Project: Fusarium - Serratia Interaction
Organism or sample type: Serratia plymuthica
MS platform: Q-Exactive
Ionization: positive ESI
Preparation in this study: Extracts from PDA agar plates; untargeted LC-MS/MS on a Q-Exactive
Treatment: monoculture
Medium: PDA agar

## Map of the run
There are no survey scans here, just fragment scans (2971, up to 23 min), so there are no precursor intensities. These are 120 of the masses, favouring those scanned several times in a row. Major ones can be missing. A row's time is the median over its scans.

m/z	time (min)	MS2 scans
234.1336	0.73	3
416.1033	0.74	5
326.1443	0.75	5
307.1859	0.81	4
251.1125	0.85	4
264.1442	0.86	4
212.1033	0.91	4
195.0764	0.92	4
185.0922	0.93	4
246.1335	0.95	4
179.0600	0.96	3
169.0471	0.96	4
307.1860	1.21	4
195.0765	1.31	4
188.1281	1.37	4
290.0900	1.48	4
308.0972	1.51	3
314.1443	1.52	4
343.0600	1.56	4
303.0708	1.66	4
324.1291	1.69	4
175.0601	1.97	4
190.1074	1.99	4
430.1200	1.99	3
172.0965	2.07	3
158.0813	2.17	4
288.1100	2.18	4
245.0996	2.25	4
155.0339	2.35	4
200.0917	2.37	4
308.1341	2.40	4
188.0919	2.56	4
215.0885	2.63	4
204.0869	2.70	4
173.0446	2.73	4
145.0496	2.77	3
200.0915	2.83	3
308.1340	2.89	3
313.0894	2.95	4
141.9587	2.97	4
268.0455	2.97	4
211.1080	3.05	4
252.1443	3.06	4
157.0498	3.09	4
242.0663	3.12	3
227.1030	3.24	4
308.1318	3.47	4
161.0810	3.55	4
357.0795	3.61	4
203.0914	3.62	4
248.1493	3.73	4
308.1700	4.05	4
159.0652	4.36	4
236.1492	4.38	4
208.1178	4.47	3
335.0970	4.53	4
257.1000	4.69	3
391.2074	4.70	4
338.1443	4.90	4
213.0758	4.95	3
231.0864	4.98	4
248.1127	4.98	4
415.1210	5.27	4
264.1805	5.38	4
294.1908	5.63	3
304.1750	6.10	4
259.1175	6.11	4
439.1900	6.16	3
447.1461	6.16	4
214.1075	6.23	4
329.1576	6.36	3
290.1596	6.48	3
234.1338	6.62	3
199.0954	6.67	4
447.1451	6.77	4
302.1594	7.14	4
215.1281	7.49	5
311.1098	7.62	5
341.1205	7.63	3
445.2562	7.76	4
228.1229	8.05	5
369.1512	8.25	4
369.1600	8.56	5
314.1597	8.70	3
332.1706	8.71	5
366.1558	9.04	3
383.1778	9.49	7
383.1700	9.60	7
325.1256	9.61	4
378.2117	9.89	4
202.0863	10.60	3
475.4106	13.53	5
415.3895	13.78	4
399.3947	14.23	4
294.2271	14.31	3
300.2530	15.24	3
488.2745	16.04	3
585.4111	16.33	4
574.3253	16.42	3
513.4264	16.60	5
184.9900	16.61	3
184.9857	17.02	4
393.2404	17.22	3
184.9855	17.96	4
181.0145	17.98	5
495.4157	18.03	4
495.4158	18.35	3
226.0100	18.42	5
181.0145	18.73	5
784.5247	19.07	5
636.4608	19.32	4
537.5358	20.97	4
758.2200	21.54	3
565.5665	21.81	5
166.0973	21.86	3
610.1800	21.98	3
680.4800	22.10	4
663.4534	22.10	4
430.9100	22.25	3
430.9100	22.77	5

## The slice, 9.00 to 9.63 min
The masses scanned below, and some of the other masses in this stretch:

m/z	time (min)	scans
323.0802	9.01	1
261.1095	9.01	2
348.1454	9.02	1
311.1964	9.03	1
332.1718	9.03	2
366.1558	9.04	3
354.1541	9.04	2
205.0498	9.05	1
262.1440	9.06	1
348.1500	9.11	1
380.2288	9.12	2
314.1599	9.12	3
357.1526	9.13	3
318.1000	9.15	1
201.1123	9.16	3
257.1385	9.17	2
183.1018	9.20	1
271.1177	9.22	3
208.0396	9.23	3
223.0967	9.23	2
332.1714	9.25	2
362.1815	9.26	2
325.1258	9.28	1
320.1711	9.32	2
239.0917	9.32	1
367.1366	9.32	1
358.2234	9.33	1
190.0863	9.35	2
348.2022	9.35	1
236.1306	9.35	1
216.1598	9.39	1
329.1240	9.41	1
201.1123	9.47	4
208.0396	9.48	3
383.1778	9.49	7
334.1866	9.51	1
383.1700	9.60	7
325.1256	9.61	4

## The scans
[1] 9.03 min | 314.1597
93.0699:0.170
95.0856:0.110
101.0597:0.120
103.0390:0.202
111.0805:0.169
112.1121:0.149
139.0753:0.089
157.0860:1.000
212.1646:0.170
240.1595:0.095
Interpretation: Composition C15H24NO6+; not identified further.
Peak assignments: 240.1595 C13H22NO3+ (loss of C2H2O3); 212.1646 C12H22NO2+; 157.0860 C8H13O3+; 139.0753 C8H11O2+; 112.1121 C7H14N+; 111.0805 C7H11O+; 103.0390 C4H7O3+; 101.0597 C5H9O2+; 95.0856 C7H11+; 93.0699 C7H9+

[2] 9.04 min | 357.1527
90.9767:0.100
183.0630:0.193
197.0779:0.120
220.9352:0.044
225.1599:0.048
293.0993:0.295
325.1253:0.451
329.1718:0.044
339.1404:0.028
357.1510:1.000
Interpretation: C15H26NaO8+; most likely C15H26O8 as [M+Na]+. No structure assigned.
Peak assignments: 357.1510 precursor; 339.1404 C15H24NaO7+ (loss of H2O); 325.1253 C14H22NaO7+ (loss of CH4O); 197.0779 C8H14NaO4+; 183.0630 C7H12NaO4+

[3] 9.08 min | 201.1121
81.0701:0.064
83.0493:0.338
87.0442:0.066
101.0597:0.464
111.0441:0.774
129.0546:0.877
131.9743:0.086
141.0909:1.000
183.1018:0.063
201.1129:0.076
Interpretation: Composition C10H17O4+; not identified further.
Peak assignments: 201.1129 precursor; 183.1018 C10H15O3+ (loss of H2O); 141.0909 C8H13O2+ (loss of C2H4O2); 129.0546 C6H9O3+ (loss of C4H8O); 111.0441 C6H7O2+ (loss of C4H10O2); 101.0597 C5H9O2+; 87.0442 C4H7O2+; 83.0493 C5H7O+; 81.0701 C6H9+

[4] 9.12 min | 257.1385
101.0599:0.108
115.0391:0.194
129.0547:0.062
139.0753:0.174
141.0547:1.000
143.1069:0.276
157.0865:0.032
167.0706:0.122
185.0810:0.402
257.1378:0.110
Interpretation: Ion formula probably C13H21O5+.
Peak assignments: 257.1378 precursor; 185.0810 C9H13O4+ (loss of C4H8O); 167.0706 C9H11O3+ (loss of C4H10O2); 143.1069 C8H15O2+; 141.0547 C7H9O3+; 139.0753 C8H11O2+; 129.0547 C6H9O3+; 115.0391 C5H7O3+; 101.0599 C5H9O2+

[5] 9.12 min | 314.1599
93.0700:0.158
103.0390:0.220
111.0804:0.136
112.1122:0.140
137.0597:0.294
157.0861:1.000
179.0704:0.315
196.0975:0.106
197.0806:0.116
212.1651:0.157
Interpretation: Composition C15H24NO6+; not identified further.
Peak assignments: 212.1651 C12H22NO2+; 197.0806 C10H13O4+; 196.0975 C10H14NO3+; 179.0704 C10H11O3+; 157.0861 C8H13O3+; 137.0597 C8H9O2+; 112.1122 C7H14N+; 111.0804 C7H11O+; 103.0390 C4H7O3+; 93.0700 C7H9+

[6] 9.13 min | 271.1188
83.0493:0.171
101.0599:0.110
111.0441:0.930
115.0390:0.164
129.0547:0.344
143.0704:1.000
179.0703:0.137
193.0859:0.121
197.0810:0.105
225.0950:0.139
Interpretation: Ion formula probably C13H19O6+.
Peak assignments: 197.0810 C10H13O4+ (loss of C3H6O2); 193.0859 C11H13O3+ (loss of C2H6O3); 179.0703 C10H11O3+ (loss of C3H8O3); 143.0704 C7H11O3+; 129.0547 C6H9O3+; 115.0390 C5H7O3+; 111.0441 C6H7O2+; 101.0599 C5H9O2+; 83.0493 C5H7O+

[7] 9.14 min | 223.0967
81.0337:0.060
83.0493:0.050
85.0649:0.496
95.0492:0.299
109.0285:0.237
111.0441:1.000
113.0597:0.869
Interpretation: C12H15O4+; most likely C12H14O4 as [M+H]+. No structure assigned.
Structure candidates for C12H14O4 [M+H]+, most likely first: (4-hydroxyphenyl) 6-oxohexanoate, O=CCCCCC(=O)Oc1ccc(O)cc1: 0.07; CC(=O)CCCC(=O)Oc1cccc(O)c1 (in silico): 0.04; CC(=O)CCCC(=O)Oc1ccc(O)cc1 (in silico): 0.03; other: 0.86
Peak assignments: 113.0597 C6H9O2+; 111.0441 C6H7O2+; 109.0285 C6H5O2+; 95.0492 C6H7O+; 85.0649 C5H9O+; 83.0493 C5H7O+; 81.0337 C5H5O+

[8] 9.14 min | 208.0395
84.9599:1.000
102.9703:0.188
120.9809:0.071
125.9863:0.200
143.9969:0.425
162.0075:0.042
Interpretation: Probably not a sample metabolite as such: calcium adduct ion, CaC7H10N3O2+.

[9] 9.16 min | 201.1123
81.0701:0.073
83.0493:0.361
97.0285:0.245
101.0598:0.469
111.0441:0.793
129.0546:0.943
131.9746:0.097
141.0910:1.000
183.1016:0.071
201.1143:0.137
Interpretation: Composition C10H17O4+; not identified further.
Peak assignments: 201.1143 precursor; 183.1016 C10H15O3+ (loss of H2O); 141.0910 C8H13O2+ (loss of C2H4O2); 129.0546 C6H9O3+ (loss of C4H8O); 111.0441 C6H7O2+ (loss of C4H10O2); 101.0598 C5H9O2+; 97.0285 C5H5O2+; 83.0493 C5H7O+; 81.0701 C6H9+

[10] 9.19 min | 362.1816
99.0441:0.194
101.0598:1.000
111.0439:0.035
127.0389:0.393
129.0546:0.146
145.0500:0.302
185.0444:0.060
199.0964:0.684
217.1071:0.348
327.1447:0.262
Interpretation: C16H28NO8+; most likely C16H24O8 as [M+NH4]+. No structure assigned.
Peak assignments: 327.1447 C16H23O7+ (loss of H2O + NH3); 217.1071 C10H17O5+; 199.0964 C10H15O4+; 185.0444 C8H9O5+; 145.0500 C6H9O4+; 129.0546 C6H9O3+; 127.0389 C6H7O3+; 101.0598 C5H9O2+; 99.0441 C5H7O2+

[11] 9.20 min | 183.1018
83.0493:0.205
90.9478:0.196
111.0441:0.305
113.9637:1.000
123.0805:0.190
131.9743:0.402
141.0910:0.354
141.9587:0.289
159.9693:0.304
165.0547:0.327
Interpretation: Composition C10H15O3+; not identified further. Much of the strong signal is not assigned to this ion.

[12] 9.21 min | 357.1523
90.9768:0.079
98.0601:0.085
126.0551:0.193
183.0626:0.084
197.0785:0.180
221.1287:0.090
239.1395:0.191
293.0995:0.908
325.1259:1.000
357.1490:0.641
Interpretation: Precursor loses CH4O to 325.1259. Small ions: 126.0551 C6H8NO2+, 98.0601 C5H8NO+.

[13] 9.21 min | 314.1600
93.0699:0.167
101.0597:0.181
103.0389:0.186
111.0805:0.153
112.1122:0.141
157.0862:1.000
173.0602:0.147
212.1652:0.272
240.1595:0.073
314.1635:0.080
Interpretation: Composition C15H24NO6+; not identified further.
Peak assignments: 314.1635 precursor; 240.1595 C13H22NO3+ (loss of C2H2O3); 212.1652 C12H22NO2+; 157.0862 C8H13O3+; 112.1122 C7H14N+; 111.0805 C7H11O+; 103.0389 C4H7O3+; 101.0597 C5H9O2+; 93.0699 C7H9+

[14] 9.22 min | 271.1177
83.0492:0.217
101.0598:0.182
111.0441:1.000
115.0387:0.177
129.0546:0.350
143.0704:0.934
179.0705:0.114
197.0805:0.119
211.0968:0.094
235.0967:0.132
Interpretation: Ion formula probably C13H19O6+.
Peak assignments: 235.0967 C13H15O4+ (loss of 2 H2O); 211.0968 C11H15O4+ (loss of C2H4O2); 197.0805 C10H13O4+ (loss of C3H6O2); 179.0705 C10H11O3+ (loss of C3H8O3); 143.0704 C7H11O3+; 129.0546 C6H9O3+; 115.0387 C5H7O3+; 111.0441 C6H7O2+; 101.0598 C5H9O2+; 83.0492 C5H7O+

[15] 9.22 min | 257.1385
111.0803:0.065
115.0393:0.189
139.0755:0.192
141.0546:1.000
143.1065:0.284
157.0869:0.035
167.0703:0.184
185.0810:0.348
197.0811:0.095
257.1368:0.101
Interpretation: Ion formula probably C13H21O5+.
Peak assignments: 257.1368 precursor; 197.0811 C10H13O4+ (loss of C3H8O); 185.0810 C9H13O4+ (loss of C4H8O); 167.0703 C9H11O3+ (loss of C4H10O2); 143.1065 C8H15O2+; 141.0546 C7H9O3+; 139.0755 C8H11O2+; 115.0393 C5H7O3+; 111.0803 C7H11O+

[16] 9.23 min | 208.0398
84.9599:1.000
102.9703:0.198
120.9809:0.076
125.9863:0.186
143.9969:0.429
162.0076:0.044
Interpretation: Probably not a sample metabolite as such: calcium adduct ion, CaC7H10N3O2+.

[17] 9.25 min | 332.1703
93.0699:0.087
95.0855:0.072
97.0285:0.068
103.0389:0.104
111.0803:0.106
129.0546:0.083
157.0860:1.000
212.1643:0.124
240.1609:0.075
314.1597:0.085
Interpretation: Ion formula probably C15H26NO7+. This scan alone may not settle the call.
Peak assignments: 314.1597 C15H24NO6+ (loss of H2O); 212.1643 C12H22NO2+; 157.0860 C8H13O3+; 129.0546 C6H9O3+; 111.0803 C7H11O+; 103.0389 C4H7O3+; 97.0285 C5H5O2+; 95.0855 C7H11+; 93.0699 C7H9+

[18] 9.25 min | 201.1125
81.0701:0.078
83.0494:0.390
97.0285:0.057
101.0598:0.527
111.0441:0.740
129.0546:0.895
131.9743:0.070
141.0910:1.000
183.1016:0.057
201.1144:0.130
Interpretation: Composition C10H17O4+; not identified further.
Peak assignments: 201.1144 precursor; 183.1016 C10H15O3+ (loss of H2O); 141.0910 C8H13O2+ (loss of C2H4O2); 129.0546 C6H9O3+ (loss of C4H8O); 111.0441 C6H7O2+ (loss of C4H10O2); 101.0598 C5H9O2+; 97.0285 C5H5O2+; 83.0494 C5H7O+; 81.0701 C6H9+

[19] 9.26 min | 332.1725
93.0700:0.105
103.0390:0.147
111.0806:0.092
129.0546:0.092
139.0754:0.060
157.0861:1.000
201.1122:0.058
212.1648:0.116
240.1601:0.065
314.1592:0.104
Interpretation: Ion formula probably C15H26NO7+. Another ion of the same compound would help confirm this.
Peak assignments: 314.1592 C15H24NO6+ (loss of H2O); 240.1601 C13H22NO3+ (loss of C2H4O4); 212.1648 C12H22NO2+; 201.1122 C10H17O4+; 157.0861 C8H13O3+; 139.0754 C8H11O2+; 129.0546 C6H9O3+; 111.0806 C7H11O+; 103.0390 C4H7O3+; 93.0700 C7H9+

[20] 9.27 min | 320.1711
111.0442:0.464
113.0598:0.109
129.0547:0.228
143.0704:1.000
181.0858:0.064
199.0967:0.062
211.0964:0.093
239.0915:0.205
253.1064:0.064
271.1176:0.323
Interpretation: Tentatively 6-O-(6-methoxy-6-oxohexanoyl) 1-O-methyl hexanedioate, COC(=O)CCCCC(=O)OC(=O)CCCCC(=O)OC (C14H22O7, [M+NH4]+).
Structure candidates for C14H22O7 [M+NH4]+, most likely first: 6-O-(6-methoxy-6-oxohexanoyl) 1-O-methyl hexanedioate, COC(=O)CCCCC(=O)OC(=O)CCCCC(=O)OC: 0.58; 7-(6-carboxyhexanoyloxy)-7-oxoheptanoic acid, O=C(O)CCCCCC(=O)OC(=O)CCCCCC(=O)O: 0.04; other: 0.38
Peak assignments: 271.1176 C13H19O6+; 253.1064 C13H17O5+; 239.0915 C12H15O5+; 211.0964 C11H15O4+; 199.0967 C10H15O4+; 143.0704 C7H11O3+; 129.0547 C6H9O3+; 113.0598 C6H9O2+; 111.0442 C6H7O2+

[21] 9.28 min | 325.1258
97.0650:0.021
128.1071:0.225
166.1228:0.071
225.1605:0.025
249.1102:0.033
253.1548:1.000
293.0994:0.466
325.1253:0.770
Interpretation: Ion formula probably C14H22NaO7+. This scan alone may not settle the call.

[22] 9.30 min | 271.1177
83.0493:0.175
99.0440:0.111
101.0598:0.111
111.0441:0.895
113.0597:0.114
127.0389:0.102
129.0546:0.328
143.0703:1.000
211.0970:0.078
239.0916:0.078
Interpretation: Ion formula probably C13H19O6+.
Peak assignments: 239.0916 C12H15O5+ (loss of CH4O); 211.0970 C11H15O4+ (loss of C2H4O2); 143.0703 C7H11O3+; 129.0546 C6H9O3+; 127.0389 C6H7O3+; 113.0597 C6H9O2+; 111.0441 C6H7O2+; 101.0598 C5H9O2+; 99.0440 C5H7O2+; 83.0493 C5H7O+

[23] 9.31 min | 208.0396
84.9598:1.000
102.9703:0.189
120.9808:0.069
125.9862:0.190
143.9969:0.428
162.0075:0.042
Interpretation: Probably not a sample metabolite as such: calcium adduct ion, CaC7H10N3O2+.

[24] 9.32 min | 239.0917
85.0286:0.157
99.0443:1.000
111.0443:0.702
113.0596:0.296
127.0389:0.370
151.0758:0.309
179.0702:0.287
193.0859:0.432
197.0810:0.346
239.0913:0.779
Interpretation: Composition C12H15O5+; not identified further.
Peak assignments: 239.0913 precursor; 197.0810 C10H13O4+ (loss of C2H2O); 193.0859 C11H13O3+ (loss of CH2O2); 179.0702 C10H11O3+ (loss of C2H4O2); 151.0758 C9H11O2+ (loss of C3H4O3); 127.0389 C6H7O3+; 113.0596 C6H9O2+; 111.0443 C6H7O2+; 99.0443 C5H7O2+; 85.0286 C4H5O2+

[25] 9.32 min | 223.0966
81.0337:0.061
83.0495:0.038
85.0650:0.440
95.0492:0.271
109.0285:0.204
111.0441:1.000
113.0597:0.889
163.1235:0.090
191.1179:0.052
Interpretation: Composition C12H15O4+; not identified further.
Peak assignments: 113.0597 C6H9O2+; 111.0441 C6H7O2+; 109.0285 C6H5O2+; 95.0492 C6H7O+; 85.0650 C5H9O+; 81.0337 C5H5O+

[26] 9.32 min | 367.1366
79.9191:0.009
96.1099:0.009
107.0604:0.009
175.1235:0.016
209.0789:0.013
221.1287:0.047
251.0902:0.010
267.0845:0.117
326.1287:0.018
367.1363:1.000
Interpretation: Comes out with scan 10, and the two masses fit one molecule, C16H24O8, as [M+NH4]+ there and [M+Na]+ here. So this ion is probably C16H24NaO8+.
Peak assignments: 367.1363 precursor; 267.0845 C11H16NaO6+; 209.0789 C9H14NaO4+

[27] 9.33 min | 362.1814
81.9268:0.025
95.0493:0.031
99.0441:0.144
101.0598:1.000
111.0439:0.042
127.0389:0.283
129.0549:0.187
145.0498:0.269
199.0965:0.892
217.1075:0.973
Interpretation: C16H28NO8+; most likely C16H24O8 as [M+NH4]+. No structure assigned.
Peak assignments: 217.1075 C10H17O5+; 199.0965 C10H15O4+; 145.0498 C6H9O4+; 129.0549 C6H9O3+; 127.0389 C6H7O3+; 111.0439 C6H7O2+; 101.0598 C5H9O2+; 99.0441 C5H7O2+

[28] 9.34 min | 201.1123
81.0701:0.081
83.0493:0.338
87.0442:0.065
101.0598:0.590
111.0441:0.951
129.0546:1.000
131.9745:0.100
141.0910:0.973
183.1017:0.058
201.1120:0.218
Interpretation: Composition C10H17O4+; not identified further.
Peak assignments: 201.1120 precursor; 183.1017 C10H15O3+ (loss of H2O); 141.0910 C8H13O2+ (loss of C2H4O2); 129.0546 C6H9O3+ (loss of C4H8O); 111.0441 C6H7O2+ (loss of C4H10O2); 101.0598 C5H9O2+; 87.0442 C4H7O2+; 83.0493 C5H7O+; 81.0701 C6H9+

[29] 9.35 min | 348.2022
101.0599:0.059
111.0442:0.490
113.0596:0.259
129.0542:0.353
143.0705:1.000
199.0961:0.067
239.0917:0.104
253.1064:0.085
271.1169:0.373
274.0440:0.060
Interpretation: C16H30NO7+; most likely C16H26O7 as [M+NH4]+. No structure assigned.
Peak assignments: 271.1169 C13H19O6+; 253.1064 C13H17O5+; 199.0961 C10H15O4+; 143.0705 C7H11O3+; 129.0542 C6H9O3+; 113.0596 C6H9O2+; 111.0442 C6H7O2+; 101.0599 C5H9O2+

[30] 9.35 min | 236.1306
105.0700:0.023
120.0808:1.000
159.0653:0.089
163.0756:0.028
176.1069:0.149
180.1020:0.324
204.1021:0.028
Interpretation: C13H18NO3+; most likely C13H17NO3 as [M+H]+. No structure assigned.
Peak assignments: 180.1020 C10H14NO2+ (loss of C3H4O); 176.1069 C11H14NO+ (loss of C2H4O2); 120.0808 C8H10N+

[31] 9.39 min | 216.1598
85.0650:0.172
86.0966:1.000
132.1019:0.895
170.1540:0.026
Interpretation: C11H22NO3+; most likely C11H21NO3 as [M+H]+. No structure assigned.
Structure candidates for C11H21NO3 [M+H]+, most likely first: 4-methyl-2-(3-methylbutanoylamino)pentanoic acid, CC(C)CC(=O)NC(CC(C)C)C(=O)O (in silico): 0.05; 4-methyl-2-(2-methylbutanoylamino)pentanoic acid, CCC(C)C(=O)NC(CC(C)C)C(=O)O: 0.05; other: 0.90
Peak assignments: 132.1019 C6H14NO2+ (loss of C5H8O); 86.0966 C5H12N+; 85.0650 C5H9O+

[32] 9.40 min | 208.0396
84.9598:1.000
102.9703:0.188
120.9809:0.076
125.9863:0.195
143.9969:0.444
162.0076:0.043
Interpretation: Probably not a sample metabolite as such: calcium adduct ion, CaC7H10N3O2+.

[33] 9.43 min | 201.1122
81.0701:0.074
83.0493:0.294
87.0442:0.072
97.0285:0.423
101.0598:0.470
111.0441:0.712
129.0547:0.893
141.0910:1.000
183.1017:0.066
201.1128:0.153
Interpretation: Composition C10H17O4+; not identified further.
Peak assignments: 201.1128 precursor; 183.1017 C10H15O3+ (loss of H2O); 141.0910 C8H13O2+ (loss of C2H4O2); 129.0547 C6H9O3+ (loss of C4H8O); 111.0441 C6H7O2+ (loss of C4H10O2); 101.0598 C5H9O2+; 97.0285 C5H5O2+; 87.0442 C4H7O2+; 83.0493 C5H7O+; 81.0701 C6H9+

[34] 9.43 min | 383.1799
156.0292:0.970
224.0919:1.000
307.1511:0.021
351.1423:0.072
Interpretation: Candidate ion formulas, none certain: C18H27N2O7+, score 0.15.

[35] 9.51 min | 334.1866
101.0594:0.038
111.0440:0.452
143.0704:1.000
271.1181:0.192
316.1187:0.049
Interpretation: C15H28NO7+; most likely C15H24O7 as [M+NH4]+. No structure assigned.
Peak assignments: 271.1181 C13H19O6+; 143.0704 C7H11O3+; 111.0440 C6H7O2+

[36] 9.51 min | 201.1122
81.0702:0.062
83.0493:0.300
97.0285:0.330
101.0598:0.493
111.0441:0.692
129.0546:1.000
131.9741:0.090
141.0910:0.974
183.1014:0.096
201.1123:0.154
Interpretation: Composition C10H17O4+; not identified further.
Peak assignments: 201.1123 precursor; 183.1014 C10H15O3+ (loss of H2O); 141.0910 C8H13O2+ (loss of C2H4O2); 129.0546 C6H9O3+ (loss of C4H8O); 111.0441 C6H7O2+ (loss of C4H10O2); 101.0598 C5H9O2+; 97.0285 C5H5O2+; 83.0493 C5H7O+; 81.0702 C6H9+

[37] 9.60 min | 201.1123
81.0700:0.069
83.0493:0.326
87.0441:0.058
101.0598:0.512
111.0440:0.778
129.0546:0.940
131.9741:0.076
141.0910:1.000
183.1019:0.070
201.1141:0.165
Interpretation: Composition C10H17O4+; not identified further.
Peak assignments: 201.1141 precursor; 183.1019 C10H15O3+ (loss of H2O); 141.0910 C8H13O2+ (loss of C2H4O2); 129.0546 C6H9O3+ (loss of C4H8O); 111.0440 C6H7O2+ (loss of C4H10O2); 101.0598 C5H9O2+; 87.0441 C4H7O2+; 83.0493 C5H7O+; 81.0700 C6H9+

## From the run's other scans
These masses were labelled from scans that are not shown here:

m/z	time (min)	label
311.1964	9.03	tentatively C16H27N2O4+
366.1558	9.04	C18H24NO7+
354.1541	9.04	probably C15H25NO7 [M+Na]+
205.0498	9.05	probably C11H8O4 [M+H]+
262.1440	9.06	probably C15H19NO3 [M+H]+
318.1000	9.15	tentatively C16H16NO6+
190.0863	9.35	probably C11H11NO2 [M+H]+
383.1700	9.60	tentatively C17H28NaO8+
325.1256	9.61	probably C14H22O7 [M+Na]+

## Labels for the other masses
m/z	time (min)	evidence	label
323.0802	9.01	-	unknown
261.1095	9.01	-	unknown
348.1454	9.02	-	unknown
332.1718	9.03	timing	probably [M+H]+ of the molecule that gives 354.1541 (C15H25NO7)
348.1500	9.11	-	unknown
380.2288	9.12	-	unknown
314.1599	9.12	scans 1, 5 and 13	C15H24NO6+
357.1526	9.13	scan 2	probably C15H26O8 [M+Na]+
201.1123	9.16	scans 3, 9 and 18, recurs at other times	C10H17O4+ (perhaps background, or a peak's tail)
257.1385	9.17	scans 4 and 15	tentatively C13H21O5+
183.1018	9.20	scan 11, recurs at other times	probably C10H15O3+ (the spectrum may be mixed) (perhaps background, or a peak's tail)
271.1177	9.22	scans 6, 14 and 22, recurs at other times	tentatively C13H19O6+ (perhaps background, or a peak's tail)
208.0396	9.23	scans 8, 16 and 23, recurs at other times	probably a calcium adduct ion (perhaps background, or a peak's tail)
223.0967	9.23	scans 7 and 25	probably C12H14O4 [M+H]+
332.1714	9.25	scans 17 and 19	tentatively C15H26NO7+
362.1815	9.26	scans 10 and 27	probably C16H24O8 [M+NH4]+
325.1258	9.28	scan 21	tentatively C14H22NaO7+
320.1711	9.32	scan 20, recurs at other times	tentatively 6-O-(6-methoxy-6-oxohexanoyl) 1-O-methyl hexanedioate, C14H22O7 [M+NH4]+ (perhaps background, or a peak's tail)
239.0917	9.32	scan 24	C12H15O5+
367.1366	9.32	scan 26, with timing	probably [M+Na]+ of the molecule that gives 362.1815 (C16H24O8)
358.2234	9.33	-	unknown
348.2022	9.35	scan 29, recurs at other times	probably C16H26O7 [M+NH4]+ (perhaps background, or a peak's tail)
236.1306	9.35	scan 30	probably C13H17NO3 [M+H]+
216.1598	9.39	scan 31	probably C11H21NO3 [M+H]+
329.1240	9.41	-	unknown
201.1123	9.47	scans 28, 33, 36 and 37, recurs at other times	C10H17O4+ (perhaps background, or a peak's tail)
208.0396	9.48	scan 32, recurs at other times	probably a calcium adduct ion (perhaps background, or a peak's tail)
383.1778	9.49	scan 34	unknown
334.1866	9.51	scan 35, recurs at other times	probably C15H24O7 [M+NH4]+ (perhaps background, or a peak's tail)

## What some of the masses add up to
- At 9.04 min, 2 masses probably come from one molecule, C15H25NO7: 354.1541 [M+Na]+ and 332.1718 [M+H]+.
- At 9.26 min, 2 masses probably come from one molecule, C16H24O8: 362.1815 [M+NH4]+ and 367.1366 [M+Na]+.